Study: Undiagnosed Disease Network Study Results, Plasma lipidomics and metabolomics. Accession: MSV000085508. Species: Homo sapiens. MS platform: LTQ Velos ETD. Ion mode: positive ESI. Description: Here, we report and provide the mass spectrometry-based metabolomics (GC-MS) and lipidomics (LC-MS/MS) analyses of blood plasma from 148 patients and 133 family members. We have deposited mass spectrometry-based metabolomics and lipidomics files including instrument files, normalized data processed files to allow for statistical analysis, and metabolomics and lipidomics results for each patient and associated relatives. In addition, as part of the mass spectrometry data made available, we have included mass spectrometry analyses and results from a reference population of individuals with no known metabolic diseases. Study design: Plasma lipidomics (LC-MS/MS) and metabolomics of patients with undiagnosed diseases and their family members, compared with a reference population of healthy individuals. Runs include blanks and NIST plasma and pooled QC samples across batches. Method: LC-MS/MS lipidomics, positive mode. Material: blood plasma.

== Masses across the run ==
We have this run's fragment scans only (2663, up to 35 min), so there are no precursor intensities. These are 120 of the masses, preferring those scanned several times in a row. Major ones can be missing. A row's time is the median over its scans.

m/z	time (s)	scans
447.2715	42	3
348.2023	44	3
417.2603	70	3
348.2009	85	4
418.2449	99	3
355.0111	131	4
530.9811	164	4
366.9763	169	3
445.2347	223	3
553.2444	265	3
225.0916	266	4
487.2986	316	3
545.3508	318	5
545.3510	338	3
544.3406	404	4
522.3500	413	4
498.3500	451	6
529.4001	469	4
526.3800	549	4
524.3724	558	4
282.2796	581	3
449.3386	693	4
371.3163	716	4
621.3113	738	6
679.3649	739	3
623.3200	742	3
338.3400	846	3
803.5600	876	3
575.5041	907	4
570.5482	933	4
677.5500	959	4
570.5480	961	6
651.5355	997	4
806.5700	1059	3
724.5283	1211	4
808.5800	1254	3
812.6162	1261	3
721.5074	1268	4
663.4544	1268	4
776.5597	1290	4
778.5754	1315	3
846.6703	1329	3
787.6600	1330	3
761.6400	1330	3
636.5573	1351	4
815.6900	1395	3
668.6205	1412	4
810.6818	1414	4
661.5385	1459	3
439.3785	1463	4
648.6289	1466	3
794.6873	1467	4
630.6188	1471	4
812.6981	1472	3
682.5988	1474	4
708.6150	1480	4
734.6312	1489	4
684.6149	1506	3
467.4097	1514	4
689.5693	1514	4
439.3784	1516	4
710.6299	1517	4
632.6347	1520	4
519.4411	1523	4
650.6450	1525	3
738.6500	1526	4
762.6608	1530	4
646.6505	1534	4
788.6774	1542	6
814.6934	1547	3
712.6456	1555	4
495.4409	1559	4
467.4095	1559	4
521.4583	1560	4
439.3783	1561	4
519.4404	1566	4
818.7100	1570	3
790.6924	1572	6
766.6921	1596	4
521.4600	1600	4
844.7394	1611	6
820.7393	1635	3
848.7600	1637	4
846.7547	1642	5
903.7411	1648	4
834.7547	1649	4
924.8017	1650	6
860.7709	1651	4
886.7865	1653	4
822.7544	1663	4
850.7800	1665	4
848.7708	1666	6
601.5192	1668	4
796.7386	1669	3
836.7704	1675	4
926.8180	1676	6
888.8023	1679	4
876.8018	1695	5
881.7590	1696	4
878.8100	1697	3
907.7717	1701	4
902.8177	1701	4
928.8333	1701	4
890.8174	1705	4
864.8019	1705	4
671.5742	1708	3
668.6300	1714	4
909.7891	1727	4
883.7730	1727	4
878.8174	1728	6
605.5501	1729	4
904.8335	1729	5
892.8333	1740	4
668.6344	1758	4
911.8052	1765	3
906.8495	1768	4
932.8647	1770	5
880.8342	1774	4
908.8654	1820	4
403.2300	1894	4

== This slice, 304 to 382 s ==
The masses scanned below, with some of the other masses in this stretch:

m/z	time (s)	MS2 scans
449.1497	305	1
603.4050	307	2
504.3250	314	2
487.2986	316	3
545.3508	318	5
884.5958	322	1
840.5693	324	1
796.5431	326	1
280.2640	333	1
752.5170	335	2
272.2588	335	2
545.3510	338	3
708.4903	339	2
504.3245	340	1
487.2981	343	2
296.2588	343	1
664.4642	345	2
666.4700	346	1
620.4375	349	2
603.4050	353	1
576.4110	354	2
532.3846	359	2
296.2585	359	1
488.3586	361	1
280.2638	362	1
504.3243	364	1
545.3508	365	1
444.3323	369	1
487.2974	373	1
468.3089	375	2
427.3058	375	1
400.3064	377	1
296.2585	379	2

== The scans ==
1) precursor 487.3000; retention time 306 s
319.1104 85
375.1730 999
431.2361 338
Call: [M+H]+ of C29H43O4P; best candidate, uncertain: CC(C)(C)c1cc2c(c(C(C)(C)C)c1)OP(=O)(O)Oc1c(cc(C(C)(C)C)cc1C(C)(C)C)C2. (p = 0.52). Class: Organic phosphoric acids and derivatives.
Assigned peaks: 431.2361 = C25H36O4P+ (C4H8 lost); 375.1730 = C21H28O4P+; 319.1104 = C17H20O4P+
Ranked candidates for C29H43O4P [M+H]+: CC(C)(C)c1cc2c(c(C(C)(C)C)c1)OP(=O)(O)Oc1c(cc(C(C)(C)C)cc1C(C)(C)C)C2: 52%; CC(C)(C)c1ccc2c(C(C)(C)C)c1Cc1c(C(C)(C)C)ccc(c1C(C)(C)C)OP(=O)(O)O2: 4%; COP1(=O)Oc2c(cc(C(C)(C)C)cc2C(C)(C)C)-c2cc(C(C)(C)C)cc(C(C)(C)C)c2O1: 4%; CC(C)(C)c1cc2c(c(C(C)(C)C)c1)Cc1c(cc(C(C)(C)C)cc1C(C)(C)C)OP(=O)(O)O2: 4%; not listed: 36%

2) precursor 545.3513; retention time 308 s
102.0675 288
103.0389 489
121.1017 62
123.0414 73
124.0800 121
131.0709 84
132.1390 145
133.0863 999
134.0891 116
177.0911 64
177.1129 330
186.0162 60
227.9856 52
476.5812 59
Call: Small ions: 133.0863 C6H13O3+, 132.1390 C7H18NO+, 131.0709 C6H11O3+, 121.1017 C9H13+, 103.0389 C4H7O3+. Often a marker: 133.0863 (polyethylene glycol unit); isomers are possible. No confident formula. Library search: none.

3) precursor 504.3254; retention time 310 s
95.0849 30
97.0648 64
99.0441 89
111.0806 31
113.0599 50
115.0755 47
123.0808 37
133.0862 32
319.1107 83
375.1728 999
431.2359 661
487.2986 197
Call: Comes out with scan 1, and together they fit one molecule, C29H43O4P, as [M+H]+ there and [M+NH4]+ here. That would make the ion C29H47NO4P+.
Assigned peaks: 487.2986 = C29H44O4P+ (NH3 lost); 431.2359 = C25H36O4P+ (C4H11N lost); 375.1728 = C21H28O4P+; 319.1107 = C17H20O4P+; 97.0648 = C6H9O+
Ranked candidates for C29H43O4P [M+NH4]+: CC(C)(C)c1cc2c(c(C(C)(C)C)c1)OP(=O)(O)Oc1c(cc(C(C)(C)C)cc1C(C)(C)C)C2: 47%; not listed: 53%

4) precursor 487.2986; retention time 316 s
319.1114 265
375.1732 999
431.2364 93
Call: [M+H]+ of C29H43O4P; best candidate, uncertain: CC(C)(C)c1cc2c(c(C(C)(C)C)c1)OP(=O)(O)Oc1c(cc(C(C)(C)C)cc1C(C)(C)C)C2. (p = 0.54). Class: Organic phosphoric acids and derivatives.
Assigned peaks: 431.2364 = C25H36O4P+ (C4H8 lost); 375.1732 = C21H28O4P+
Ranked candidates for C29H43O4P [M+H]+: CC(C)(C)c1cc2c(c(C(C)(C)C)c1)OP(=O)(O)Oc1c(cc(C(C)(C)C)cc1C(C)(C)C)C2: 54%; CC(C)(C)c1ccc2c(C(C)(C)C)c1Cc1c(C(C)(C)C)ccc(c1C(C)(C)C)OP(=O)(O)O2: 4%; COP1(=O)Oc2c(cc(C(C)(C)C)cc2C(C)(C)C)-c2cc(C(C)(C)C)cc(C(C)(C)C)c2O1: 4%; CC(C)(C)c1cc2c(c(C(C)(C)C)c1)Cc1c(cc(C(C)(C)C)cc1C(C)(C)C)OP(=O)(O)O2: 4%; not listed: 34%

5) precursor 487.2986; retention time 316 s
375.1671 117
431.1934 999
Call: Ion formula C29H44O4P+; adduct and structure open. This scan alone may not settle the call. Much of the strong signal is not assigned to this ion.

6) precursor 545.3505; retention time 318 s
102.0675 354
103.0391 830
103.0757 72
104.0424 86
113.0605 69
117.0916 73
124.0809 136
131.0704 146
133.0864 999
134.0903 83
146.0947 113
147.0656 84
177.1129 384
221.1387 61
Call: Small ions: 147.0656 C6H11O4+, 133.0864 C6H13O3+, 131.0704 C6H11O3+, 117.0916 C6H13O2+, 113.0605 C6H9O2+, 103.0757 C5H11O2+, 103.0391 C4H7O3+. Often a marker: 133.0864 (polyethylene glycol unit); isomers are possible. No confident formula. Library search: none.

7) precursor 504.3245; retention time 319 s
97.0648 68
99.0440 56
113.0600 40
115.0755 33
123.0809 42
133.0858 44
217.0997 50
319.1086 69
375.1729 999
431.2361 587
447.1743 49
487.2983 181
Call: This mass peaks at the same time as that of scan 1, and the two masses fit one molecule, C29H43O4P, as [M+H]+ there and [M+NH4]+ here. The ion is then C29H47NO4P+.
Assigned peaks: 487.2983 = C29H44O4P+ (NH3 lost); 431.2361 = C25H36O4P+ (C4H11N lost); 375.1729 = C21H28O4P+; 217.0997 = C10H18O3P+; 123.0809 = C8H11O+; 97.0648 = C6H9O+
Ranked candidates for C29H43O4P [M+NH4]+: CC(C)(C)c1cc2c(c(C(C)(C)C)c1)OP(=O)(O)Oc1c(cc(C(C)(C)C)cc1C(C)(C)C)C2: 47%; not listed: 53%

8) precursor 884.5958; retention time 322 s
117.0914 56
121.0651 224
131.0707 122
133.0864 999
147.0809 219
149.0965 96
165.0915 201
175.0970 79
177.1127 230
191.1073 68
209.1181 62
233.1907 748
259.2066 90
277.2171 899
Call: Ion C44H86NO16+, likely [M+NH4]+ of C44H82O16; structure open. (p = 0.72).
Assigned peaks: 277.2171 = C18H29O2+; 259.2066 = C18H27O+; 233.1907 = C16H25O+; 209.1181 = C12H17O3+; 191.1073 = C12H15O2+; 177.1127 = C8H17O4+; 175.0970 = C8H15O4+; 165.0915 = C10H13O2+; 149.0965 = C10H13O+; 147.0809 = C10H11O+; 133.0864 = C6H13O3+; 131.0707 = C6H11O3+; 121.0651 = C8H9O+; 117.0914 = C6H13O2+
Ranked candidates for C44H82O16 [M+NH4]+: CC(C)(C)CC(C)(C)c1ccc(OCCOCCOCCOCCOCCOCCOCCOCCOCCOCCOCCOCCOCCOCCOCCO)cc1: 42%; CCCCCCCCc1ccc(OCCOCCOCCOCCOCCOCCOCCOCCOCCOCCOCCOCCOCCOCCOCCO)cc1: 12%; not listed: 46%

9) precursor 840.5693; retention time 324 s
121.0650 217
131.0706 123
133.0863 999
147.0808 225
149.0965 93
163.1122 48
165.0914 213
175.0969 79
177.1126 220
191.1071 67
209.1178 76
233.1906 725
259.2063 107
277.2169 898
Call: Ion C42H82NO15+, likely [M+NH4]+ of C42H78O15; structure open. (p = 0.90).
Assigned peaks: 277.2169 = C18H29O2+; 259.2063 = C18H27O+; 233.1906 = C16H25O+; 209.1178 = C12H17O3+; 191.1071 = C12H15O2+; 177.1126 = C8H17O4+; 175.0969 = C8H15O4+; 165.0914 = C10H13O2+; 163.1122 = C11H15O+; 149.0965 = C10H13O+; 147.0808 = C10H11O+; 133.0863 = C6H13O3+; 131.0706 = C6H11O3+; 121.0650 = C8H9O+
Ranked candidates for C42H78O15 [M+NH4]+: Triton X-100.14, CC(C)(C)CC(C)(C)c1ccc(OCCOCCOCCOCCOCCOCCOCCOCCOCCOCCOCCOCCOCCOCCO)cc1: 45%; CCCCCCCCc1ccc(OCCOCCOCCOCCOCCOCCOCCOCCOCCOCCOCCOCCOCCOCCO)cc1: 15%; not listed: 40%

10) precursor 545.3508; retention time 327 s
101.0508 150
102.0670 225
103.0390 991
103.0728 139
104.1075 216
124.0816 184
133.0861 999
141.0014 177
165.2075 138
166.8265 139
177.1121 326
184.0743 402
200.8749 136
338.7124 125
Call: Small ions: 133.0861 C6H13O3+, 104.1075 C5H14NO+, 103.0390 C4H7O3+. Often a marker: 133.0861 (polyethylene glycol unit), 104.1075 (choline); isomers are possible. No confident formula. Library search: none.

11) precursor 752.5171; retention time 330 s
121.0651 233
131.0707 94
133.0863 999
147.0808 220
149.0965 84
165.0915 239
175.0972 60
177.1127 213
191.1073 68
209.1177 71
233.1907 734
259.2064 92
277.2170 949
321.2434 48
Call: Tentatively CC(C)(C)CC(C)(C)c1ccc(OCCOCCOCCOCCOCCOCCOCCOCCOCCOCCOCCOCCO)cc1 or a related isomer (C38H70O13, [M+NH4]+). (p = 0.51).
Assigned peaks: 321.2434 = C20H33O3+; 277.2170 = C18H29O2+; 259.2064 = C18H27O+; 233.1907 = C16H25O+; 209.1177 = C12H17O3+; 191.1073 = C12H15O2+; 177.1127 = C8H17O4+; 175.0972 = C8H15O4+; 165.0915 = C10H13O2+; 149.0965 = C10H13O+; 147.0808 = C10H11O+; 133.0863 = C6H13O3+; 131.0707 = C6H11O3+; 121.0651 = C8H9O+
Ranked candidates for C38H70O13 [M+NH4]+: CC(C)(C)CC(C)(C)c1ccc(OCCOCCOCCOCCOCCOCCOCCOCCOCCOCCOCCOCCO)cc1: 42%; CCCCCCCCc1ccc(OCCOCCOCCOCCOCCOCCOCCOCCOCCOCCOCCOCCO)cc1: 17%; not listed: 41%

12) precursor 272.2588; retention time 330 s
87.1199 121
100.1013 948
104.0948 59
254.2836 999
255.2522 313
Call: Ion formula C16H34NO2+; adduct and structure open. This scan alone may not settle the call.

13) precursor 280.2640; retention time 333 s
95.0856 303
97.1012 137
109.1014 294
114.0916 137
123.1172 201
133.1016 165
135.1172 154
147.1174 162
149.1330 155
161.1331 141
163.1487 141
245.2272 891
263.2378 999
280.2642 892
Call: Ion C18H34NO+, likely [M+H]+ of C18H33NO; structure open. (p = 0.87). Class: Fatty Acyls.
Assigned peaks: 280.2642 = C18H34NO+ (precursor); 263.2378 = C18H31O+ (NH3 lost); 245.2272 = C18H29+ (H2O + NH3 lost); 163.1487 = C12H19+; 149.1330 = C11H17+; 147.1174 = C11H15+; 135.1172 = C10H15+; 133.1016 = C10H13+; 123.1172 = C9H15+; 114.0916 = C6H12NO+; 109.1014 = C8H13+; 97.1012 = C7H13+; 95.0856 = C7H11+

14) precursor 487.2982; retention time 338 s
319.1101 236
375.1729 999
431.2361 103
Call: [M+H]+ of C29H43O4P; best candidate, uncertain: CC(C)(C)c1cc2c(c(C(C)(C)C)c1)OP(=O)(O)Oc1c(cc(C(C)(C)C)cc1C(C)(C)C)C2. (p = 0.54). Class: Organic phosphoric acids and derivatives.
Assigned peaks: 431.2361 = C25H36O4P+ (C4H8 lost); 375.1729 = C21H28O4P+; 319.1101 = C17H20O4P+
Ranked candidates for C29H43O4P [M+H]+: CC(C)(C)c1cc2c(c(C(C)(C)C)c1)OP(=O)(O)Oc1c(cc(C(C)(C)C)cc1C(C)(C)C)C2: 54%; CC(C)(C)c1ccc2c(C(C)(C)C)c1Cc1c(C(C)(C)C)ccc(c1C(C)(C)C)OP(=O)(O)O2: 4%; COP1(=O)Oc2c(cc(C(C)(C)C)cc2C(C)(C)C)-c2cc(C(C)(C)C)cc(C(C)(C)C)c2O1: 4%; CC(C)(C)c1cc2c(c(C(C)(C)C)c1)Cc1c(cc(C(C)(C)C)cc1C(C)(C)C)OP(=O)(O)O2: 4%; not listed: 34%

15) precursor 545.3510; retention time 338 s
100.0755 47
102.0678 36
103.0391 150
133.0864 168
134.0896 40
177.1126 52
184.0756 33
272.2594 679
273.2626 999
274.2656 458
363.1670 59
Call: Small ions: 133.0864 C6H13O3+, 103.0391 C4H7O3+. Often a marker: 133.0864 (polyethylene glycol unit); isomers are possible. No confident formula. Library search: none.

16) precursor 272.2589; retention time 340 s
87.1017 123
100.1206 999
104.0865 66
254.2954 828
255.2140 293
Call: Ion formula C16H34NO2+; adduct and structure open.

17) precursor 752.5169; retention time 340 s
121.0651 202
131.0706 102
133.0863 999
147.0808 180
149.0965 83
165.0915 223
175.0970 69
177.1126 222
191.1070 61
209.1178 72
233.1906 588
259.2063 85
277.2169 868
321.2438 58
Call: Tentatively CC(C)(C)CC(C)(C)c1ccc(OCCOCCOCCOCCOCCOCCOCCOCCOCCOCCOCCOCCO)cc1 or a related isomer (C38H70O13, [M+NH4]+). (p = 0.51).
Assigned peaks: 321.2438 = C20H33O3+; 277.2169 = C18H29O2+; 259.2063 = C18H27O+; 233.1906 = C16H25O+; 209.1178 = C12H17O3+; 191.1070 = C12H15O2+; 177.1126 = C8H17O4+; 175.0970 = C8H15O4+; 165.0915 = C10H13O2+; 149.0965 = C10H13O+; 147.0808 = C10H11O+; 133.0863 = C6H13O3+; 131.0706 = C6H11O3+; 121.0651 = C8H9O+
Ranked candidates for C38H70O13 [M+NH4]+: CC(C)(C)CC(C)(C)c1ccc(OCCOCCOCCOCCOCCOCCOCCOCCOCCOCCOCCOCCO)cc1: 42%; CCCCCCCCc1ccc(OCCOCCOCCOCCOCCOCCOCCOCCOCCOCCOCCOCCO)cc1: 17%; not listed: 41%

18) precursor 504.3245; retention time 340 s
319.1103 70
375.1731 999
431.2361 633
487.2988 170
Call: Elutes with scan 14, and together they fit one molecule, C29H43O4P, as [M+H]+ there and [M+NH4]+ here. That would make the ion C29H47NO4P+.
Assigned peaks: 487.2988 = C29H44O4P+ (NH3 lost); 431.2361 = C25H36O4P+ (C4H11N lost); 375.1731 = C21H28O4P+; 319.1103 = C17H20O4P+
Ranked candidates for C29H43O4P [M+NH4]+: CC(C)(C)c1cc2c(c(C(C)(C)C)c1)OP(=O)(O)Oc1c(cc(C(C)(C)C)cc1C(C)(C)C)C2: 47%; not listed: 53%

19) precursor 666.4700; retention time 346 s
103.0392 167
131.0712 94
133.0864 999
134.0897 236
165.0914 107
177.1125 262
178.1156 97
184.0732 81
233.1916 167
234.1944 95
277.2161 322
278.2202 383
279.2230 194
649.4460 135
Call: Ion C34H66NO11+, likely [M+NH4]+ of C34H62O11; structure open. What was isolated is the M+2 isotope of that ion. (p = 0.82)

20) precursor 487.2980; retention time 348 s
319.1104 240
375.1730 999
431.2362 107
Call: [M+H]+ of C29H43O4P; best candidate, uncertain: CC(C)(C)c1cc2c(c(C(C)(C)C)c1)OP(=O)(O)Oc1c(cc(C(C)(C)C)cc1C(C)(C)C)C2. (p = 0.54). Class: Organic phosphoric acids and derivatives.
Assigned peaks: 431.2362 = C25H36O4P+ (C4H8 lost); 375.1730 = C21H28O4P+; 319.1104 = C17H20O4P+
Ranked candidates for C29H43O4P [M+H]+: CC(C)(C)c1cc2c(c(C(C)(C)C)c1)OP(=O)(O)Oc1c(cc(C(C)(C)C)cc1C(C)(C)C)C2: 54%; CC(C)(C)c1ccc2c(C(C)(C)C)c1Cc1c(C(C)(C)C)ccc(c1C(C)(C)C)OP(=O)(O)O2: 4%; COP1(=O)Oc2c(cc(C(C)(C)C)cc2C(C)(C)C)-c2cc(C(C)(C)C)cc(C(C)(C)C)c2O1: 4%; CC(C)(C)c1cc2c(c(C(C)(C)C)c1)Cc1c(cc(C(C)(C)C)cc1C(C)(C)C)OP(=O)(O)O2: 4%; not listed: 34%

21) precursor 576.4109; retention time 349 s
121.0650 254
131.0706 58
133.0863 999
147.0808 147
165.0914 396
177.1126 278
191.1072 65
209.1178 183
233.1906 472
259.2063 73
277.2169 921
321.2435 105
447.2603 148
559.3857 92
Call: [M+NH4]+ of C30H54O9; best candidate, uncertain: Anapoe-X-114, CC(C)(C)CC(C)(C)c1ccc(OCCOCCOCCOCCOCCOCCOCCOCCO)cc1. (p = 0.61). Class: Benzene and substituted derivatives.
Assigned peaks: 559.3857 = C30H55O9+ (NH3 lost); 447.2603 = C22H39O9+; 277.2169 = C18H29O2+; 259.2063 = C18H27O+; 233.1906 = C16H25O+; 209.1178 = C12H17O3+; 191.1072 = C12H15O2+; 177.1126 = C8H17O4+; 165.0914 = C10H13O2+; 147.0808 = C10H11O+; 133.0863 = C6H13O3+; 131.0706 = C6H11O3+; 121.0650 = C8H9O+
Ranked candidates for C30H54O9 [M+NH4]+: Anapoe-X-114, CC(C)(C)CC(C)(C)c1ccc(OCCOCCOCCOCCOCCOCCOCCOCCO)cc1: 61%; not listed: 39%

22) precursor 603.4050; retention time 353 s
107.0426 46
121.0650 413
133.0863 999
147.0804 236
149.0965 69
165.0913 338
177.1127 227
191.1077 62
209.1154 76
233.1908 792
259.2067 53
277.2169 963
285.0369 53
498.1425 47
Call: Small ions: 149.0965 C10H13O+, 133.0863 C6H13O3+, 121.0650 C8H9O+. Often a marker: 133.0863 (polyethylene glycol unit); isomers are possible. No confident formula. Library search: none.

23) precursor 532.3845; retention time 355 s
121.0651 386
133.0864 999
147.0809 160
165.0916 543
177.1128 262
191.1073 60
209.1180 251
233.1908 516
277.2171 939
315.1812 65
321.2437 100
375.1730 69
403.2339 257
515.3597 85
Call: Likely CC(C)(C)CC(C)(C)c1ccc(OCCOCCOCCOCCOCCOCCOCCO)cc1 (C28H50O8, [M+NH4]+). (p = 0.73). Class: Benzene and substituted derivatives.
Assigned peaks: 515.3597 = C28H51O8+ (NH3 lost); 403.2339 = C20H35O8+; 315.1812 = C16H27O6+; 277.2171 = C18H29O2+; 233.1908 = C16H25O+; 209.1180 = C12H17O3+; 191.1073 = C12H15O2+; 165.0916 = C10H13O2+; 147.0809 = C10H11O+; 121.0651 = C8H9O+
Ranked candidates for C28H50O8 [M+NH4]+: CC(C)(C)CC(C)(C)c1ccc(OCCOCCOCCOCCOCCOCCOCCO)cc1: 73%; not listed: 27%

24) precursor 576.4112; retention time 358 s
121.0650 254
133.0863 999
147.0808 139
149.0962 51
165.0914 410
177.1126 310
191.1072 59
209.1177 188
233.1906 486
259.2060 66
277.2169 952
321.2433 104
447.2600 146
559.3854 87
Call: [M+NH4]+ of C30H54O9; best candidate, uncertain: Anapoe-X-114, CC(C)(C)CC(C)(C)c1ccc(OCCOCCOCCOCCOCCOCCOCCOCCO)cc1. (p = 0.61). Class: Benzene and substituted derivatives.
Assigned peaks: 559.3854 = C30H55O9+ (NH3 lost); 447.2600 = C22H39O9+; 277.2169 = C18H29O2+; 259.2060 = C18H27O+; 233.1906 = C16H25O+; 209.1177 = C12H17O3+; 191.1072 = C12H15O2+; 177.1126 = C8H17O4+; 165.0914 = C10H13O2+; 149.0962 = C10H13O+; 147.0808 = C10H11O+; 133.0863 = C6H13O3+; 121.0650 = C8H9O+
Ranked candidates for C30H54O9 [M+NH4]+: Anapoe-X-114, CC(C)(C)CC(C)(C)c1ccc(OCCOCCOCCOCCOCCOCCOCCOCCO)cc1: 61%; not listed: 39%

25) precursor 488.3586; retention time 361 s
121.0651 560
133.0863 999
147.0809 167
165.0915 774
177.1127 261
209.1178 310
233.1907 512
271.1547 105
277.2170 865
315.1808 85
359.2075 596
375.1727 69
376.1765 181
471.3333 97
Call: Likely CC(C)(C)CC(C)(C)c1ccc(OCCOCCOCCOCCOCCOCCO)cc1 (C26H46O7, [M+NH4]+). (p = 0.73). Class: Benzene and substituted derivatives.
Assigned peaks: 471.3333 = C26H47O7+ (NH3 lost); 359.2075 = C18H31O7+; 315.1808 = C16H27O6+; 271.1547 = C14H23O5+; 233.1907 = C16H25O+; 209.1178 = C12H17O3+; 165.0915 = C10H13O2+; 147.0809 = C10H11O+; 121.0651 = C8H9O+
Ranked candidates for C26H46O7 [M+NH4]+: CC(C)(C)CC(C)(C)c1ccc(OCCOCCOCCOCCOCCOCCO)cc1: 73%; not listed: 27%

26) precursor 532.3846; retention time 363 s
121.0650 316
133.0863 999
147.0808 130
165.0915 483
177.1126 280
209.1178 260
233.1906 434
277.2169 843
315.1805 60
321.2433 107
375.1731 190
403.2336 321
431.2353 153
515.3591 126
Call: Likely CC(C)(C)CC(C)(C)c1ccc(OCCOCCOCCOCCOCCOCCOCCO)cc1 (C28H50O8, [M+NH4]+). (p = 0.73). Class: Benzene and substituted derivatives.
Assigned peaks: 515.3591 = C28H51O8+ (NH3 lost); 403.2336 = C20H35O8+; 315.1805 = C16H27O6+; 277.2169 = C18H29O2+; 233.1906 = C16H25O+; 209.1178 = C12H17O3+; 165.0915 = C10H13O2+; 147.0808 = C10H11O+; 121.0650 = C8H9O+
Ranked candidates for C28H50O8 [M+NH4]+: CC(C)(C)CC(C)(C)c1ccc(OCCOCCOCCOCCOCCOCCOCCO)cc1: 73%; not listed: 27%

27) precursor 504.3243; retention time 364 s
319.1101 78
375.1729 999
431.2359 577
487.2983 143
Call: Ion formula probably C29H47NO4P+. (p = 0.59).
Assigned peaks: 487.2983 = C29H44O4P+ (NH3 lost); 431.2359 = C25H36O4P+ (C4H11N lost); 375.1729 = C21H28O4P+; 319.1101 = C17H20O4P+
Ranked candidates for C29H43O4P [M+NH4]+: CC(C)(C)c1cc2c(c(C(C)(C)C)c1)OP(=O)(O)Oc1c(cc(C(C)(C)C)cc1C(C)(C)C)C2: 47%; not listed: 53%

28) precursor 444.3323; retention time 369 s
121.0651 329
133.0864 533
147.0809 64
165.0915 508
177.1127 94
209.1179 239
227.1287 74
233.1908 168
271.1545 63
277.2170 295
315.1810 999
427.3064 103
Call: Ion formula C24H46NO6+; adduct and structure open. (p = 1.00). Class: Benzene and substituted derivatives.
Assigned peaks: 427.3064 = C24H43O6+ (NH3 lost); 315.1810 = C16H27O6+; 271.1545 = C14H23O5+; 233.1908 = C16H25O+; 227.1287 = C12H19O4+; 209.1179 = C12H17O3+; 165.0915 = C10H13O2+; 147.0809 = C10H11O+; 121.0651 = C8H9O+

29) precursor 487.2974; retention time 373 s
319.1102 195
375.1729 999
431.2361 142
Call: [M+H]+ of C29H43O4P; best candidate, uncertain: CC(C)(C)c1cc2c(c(C(C)(C)C)c1)OP(=O)(O)Oc1c(cc(C(C)(C)C)cc1C(C)(C)C)C2. (p = 0.54).
Assigned peaks: 431.2361 = C25H36O4P+ (C4H8 lost); 375.1729 = C21H28O4P+; 319.1102 = C17H20O4P+
Ranked candidates for C29H43O4P [M+H]+: CC(C)(C)c1cc2c(c(C(C)(C)C)c1)OP(=O)(O)Oc1c(cc(C(C)(C)C)cc1C(C)(C)C)C2: 54%; CC(C)(C)c1ccc2c(C(C)(C)C)c1Cc1c(C(C)(C)C)ccc(c1C(C)(C)C)OP(=O)(O)O2: 4%; COP1(=O)Oc2c(cc(C(C)(C)C)cc2C(C)(C)C)-c2cc(C(C)(C)C)cc(C(C)(C)C)c2O1: 4%; CC(C)(C)c1cc2c(c(C(C)(C)C)c1)Cc1c(cc(C(C)(C)C)cc1C(C)(C)C)OP(=O)(O)O2: 4%; not listed: 34%

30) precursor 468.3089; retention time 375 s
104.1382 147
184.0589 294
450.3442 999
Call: Ion formula probably C22H47NO7P+. Much of the strong signal is not assigned to this ion.

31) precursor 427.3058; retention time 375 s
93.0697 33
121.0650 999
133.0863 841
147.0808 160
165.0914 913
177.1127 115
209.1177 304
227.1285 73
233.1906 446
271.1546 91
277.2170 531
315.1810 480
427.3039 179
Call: [M+H]+ of C24H42O6; best candidate, uncertain: CC(C)(C)CC(C)(C)c1ccc(OCCOCCOCCOCCOCCO)cc1. (p = 0.69). Class: Benzene and substituted derivatives.
Assigned peaks: 427.3039 = C24H43O6+ (precursor); 315.1810 = C16H27O6+; 277.2170 = C18H29O2+; 271.1546 = C14H23O5+; 233.1906 = C16H25O+; 227.1285 = C12H19O4+; 209.1177 = C12H17O3+; 165.0914 = C10H13O2+; 147.0808 = C10H11O+; 121.0650 = C8H9O+
Ranked candidates for C24H42O6 [M+H]+: CC(C)(C)CC(C)(C)c1ccc(OCCOCCOCCOCCOCCO)cc1: 69%; CCCCCC(C)(C)c1ccc(OCCOCCOCCOCCOCCO)cc1: 4%; not listed: 27%

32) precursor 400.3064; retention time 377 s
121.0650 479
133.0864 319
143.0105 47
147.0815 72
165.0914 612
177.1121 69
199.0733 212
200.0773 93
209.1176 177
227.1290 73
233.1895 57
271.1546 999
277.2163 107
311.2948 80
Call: Likely Triton X-45(n=4), CC(C)(C)CC(C)(C)c1ccc(OCCOCCOCCOCCO)cc1 (C22H38O5, [M+NH4]+). (p = 0.73).
Assigned peaks: 311.2948 = C20H39O2+ (C2H3NO3 lost); 271.1546 = C14H23O5+; 227.1290 = C12H19O4+; 209.1176 = C12H17O3+; 165.0914 = C10H13O2+; 147.0815 = C10H11O+; 121.0650 = C8H9O+
Ranked candidates for C22H38O5 [M+NH4]+: Triton X-45(n=4), CC(C)(C)CC(C)(C)c1ccc(OCCOCCOCCOCCO)cc1: 73%; CCCCCC(C)(C)c1ccc(OCCOCCOCCOCCO)cc1: 4%; not listed: 23%

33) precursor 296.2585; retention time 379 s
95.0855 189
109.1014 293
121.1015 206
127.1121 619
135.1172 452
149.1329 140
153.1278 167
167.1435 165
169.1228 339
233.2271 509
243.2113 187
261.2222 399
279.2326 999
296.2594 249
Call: Ion formula C18H34NO2+; adduct and structure open. (p = 0.98).
Assigned peaks: 296.2594 = C18H34NO2+ (precursor); 279.2326 = C18H31O2+ (NH3 lost); 261.2222 = C18H29O+ (H2O + NH3 lost); 243.2113 = C18H27+ (2 H2O + NH3 lost); 233.2271 = C17H29+ (CH5NO2 lost); 169.1228 = C10H17O2+; 167.1435 = C11H19O+; 153.1278 = C10H17O+; 149.1329 = C11H17+; 135.1172 = C10H15+; 127.1121 = C8H15O+; 121.1015 = C9H13+; 109.1014 = C8H13+; 95.0855 = C7H11+

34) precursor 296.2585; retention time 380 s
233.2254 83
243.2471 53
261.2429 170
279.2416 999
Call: Ion formula C18H34NO2+; adduct and structure open. This scan alone may not settle the call. Much of the strong signal is not assigned to this ion.

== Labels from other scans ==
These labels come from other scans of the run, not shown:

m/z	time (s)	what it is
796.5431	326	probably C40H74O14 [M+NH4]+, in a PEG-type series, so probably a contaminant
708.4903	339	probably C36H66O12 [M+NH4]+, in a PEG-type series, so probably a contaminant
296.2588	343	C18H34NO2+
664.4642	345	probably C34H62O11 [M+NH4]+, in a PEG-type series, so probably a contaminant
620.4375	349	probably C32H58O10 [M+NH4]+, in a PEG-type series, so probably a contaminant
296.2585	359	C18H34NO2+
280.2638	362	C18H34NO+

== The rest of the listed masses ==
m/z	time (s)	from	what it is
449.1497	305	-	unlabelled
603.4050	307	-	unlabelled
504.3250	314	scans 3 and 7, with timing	probably [M+NH4]+ of the molecule that gives 487.2986 (C29H43O4P), usually a lab contaminant
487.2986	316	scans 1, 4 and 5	tentatively CC(C)(C)c1cc2c(c(C(C)(C)C)c1)OP(=O)(O)Oc1c(cc(C(C)(C)C)cc1C(C)(C)C)C2, C29H43O4P [M+H]+, usually a lab contaminant
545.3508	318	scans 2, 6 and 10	unlabelled
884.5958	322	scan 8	probably C44H82O16 [M+NH4]+, in a PEG-type series, so probably a contaminant
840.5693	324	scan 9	probably C42H78O15 [M+NH4]+, in a PEG-type series, so probably a contaminant
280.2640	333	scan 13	probably C18H33NO [M+H]+
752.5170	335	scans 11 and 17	tentatively CC(C)(C)CC(C)(C)c1ccc(OCCOCCOCCOCCOCCOCCOCCOCCOCCOCCOCCOCCO)cc1 or an isomer, C38H70O13 [M+NH4]+, usually a lab contaminant
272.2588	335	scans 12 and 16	probably C16H34NO2+
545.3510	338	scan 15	unlabelled
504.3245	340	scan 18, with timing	probably [M+NH4]+ of the molecule that gives 487.2981 (C29H43O4P), usually a lab contaminant
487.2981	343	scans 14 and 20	tentatively CC(C)(C)c1cc2c(c(C(C)(C)C)c1)OP(=O)(O)Oc1c(cc(C(C)(C)C)cc1C(C)(C)C)C2, C29H43O4P [M+H]+, usually a lab contaminant
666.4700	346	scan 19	perhaps an isotope peak of C34H66NO11+
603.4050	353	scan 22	unlabelled
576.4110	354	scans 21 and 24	tentatively Anapoe-X-114, C30H54O9 [M+NH4]+, usually a lab contaminant
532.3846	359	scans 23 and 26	likely CC(C)(C)CC(C)(C)c1ccc(OCCOCCOCCOCCOCCOCCOCCO)cc1, C28H50O8 [M+NH4]+, usually a lab contaminant
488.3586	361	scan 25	likely CC(C)(C)CC(C)(C)c1ccc(OCCOCCOCCOCCOCCOCCO)cc1, C26H46O7 [M+NH4]+, usually a lab contaminant
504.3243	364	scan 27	tentatively C29H47NO4P+
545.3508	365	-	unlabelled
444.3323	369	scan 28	C24H46NO6+, in a PEG-type series, so probably a contaminant
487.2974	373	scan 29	tentatively CC(C)(C)c1cc2c(c(C(C)(C)C)c1)OP(=O)(O)Oc1c(cc(C(C)(C)C)cc1C(C)(C)C)C2, C29H43O4P [M+H]+, usually a lab contaminant
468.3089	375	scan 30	tentatively C22H47NO7P+ (the spectrum may be mixed)
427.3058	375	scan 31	tentatively CC(C)(C)CC(C)(C)c1ccc(OCCOCCOCCOCCOCCO)cc1, C24H42O6 [M+H]+, usually a lab contaminant
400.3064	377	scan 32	likely Triton X-45(n=4), C22H38O5 [M+NH4]+, usually a lab contaminant
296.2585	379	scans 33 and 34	C18H34NO2+

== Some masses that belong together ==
- At 316 s, 2 masses probably come from one molecule, tentatively CC(C)(C)c1cc2c(c(C(C)(C)C)c1)OP(=O)(O)Oc1c(cc(C(C)(C)C)cc1C(C)(C)C)C2 (C29H43O4P), usually a lab contaminant: 487.2986 [M+H]+ and 504.3250 [M+NH4]+.
- At 343 s, 2 masses probably come from one molecule, tentatively CC(C)(C)c1cc2c(c(C(C)(C)C)c1)OP(=O)(O)Oc1c(cc(C(C)(C)C)cc1C(C)(C)C)C2 (C29H43O4P), usually a lab contaminant: 487.2981 [M+H]+ and 504.3245 [M+NH4]+.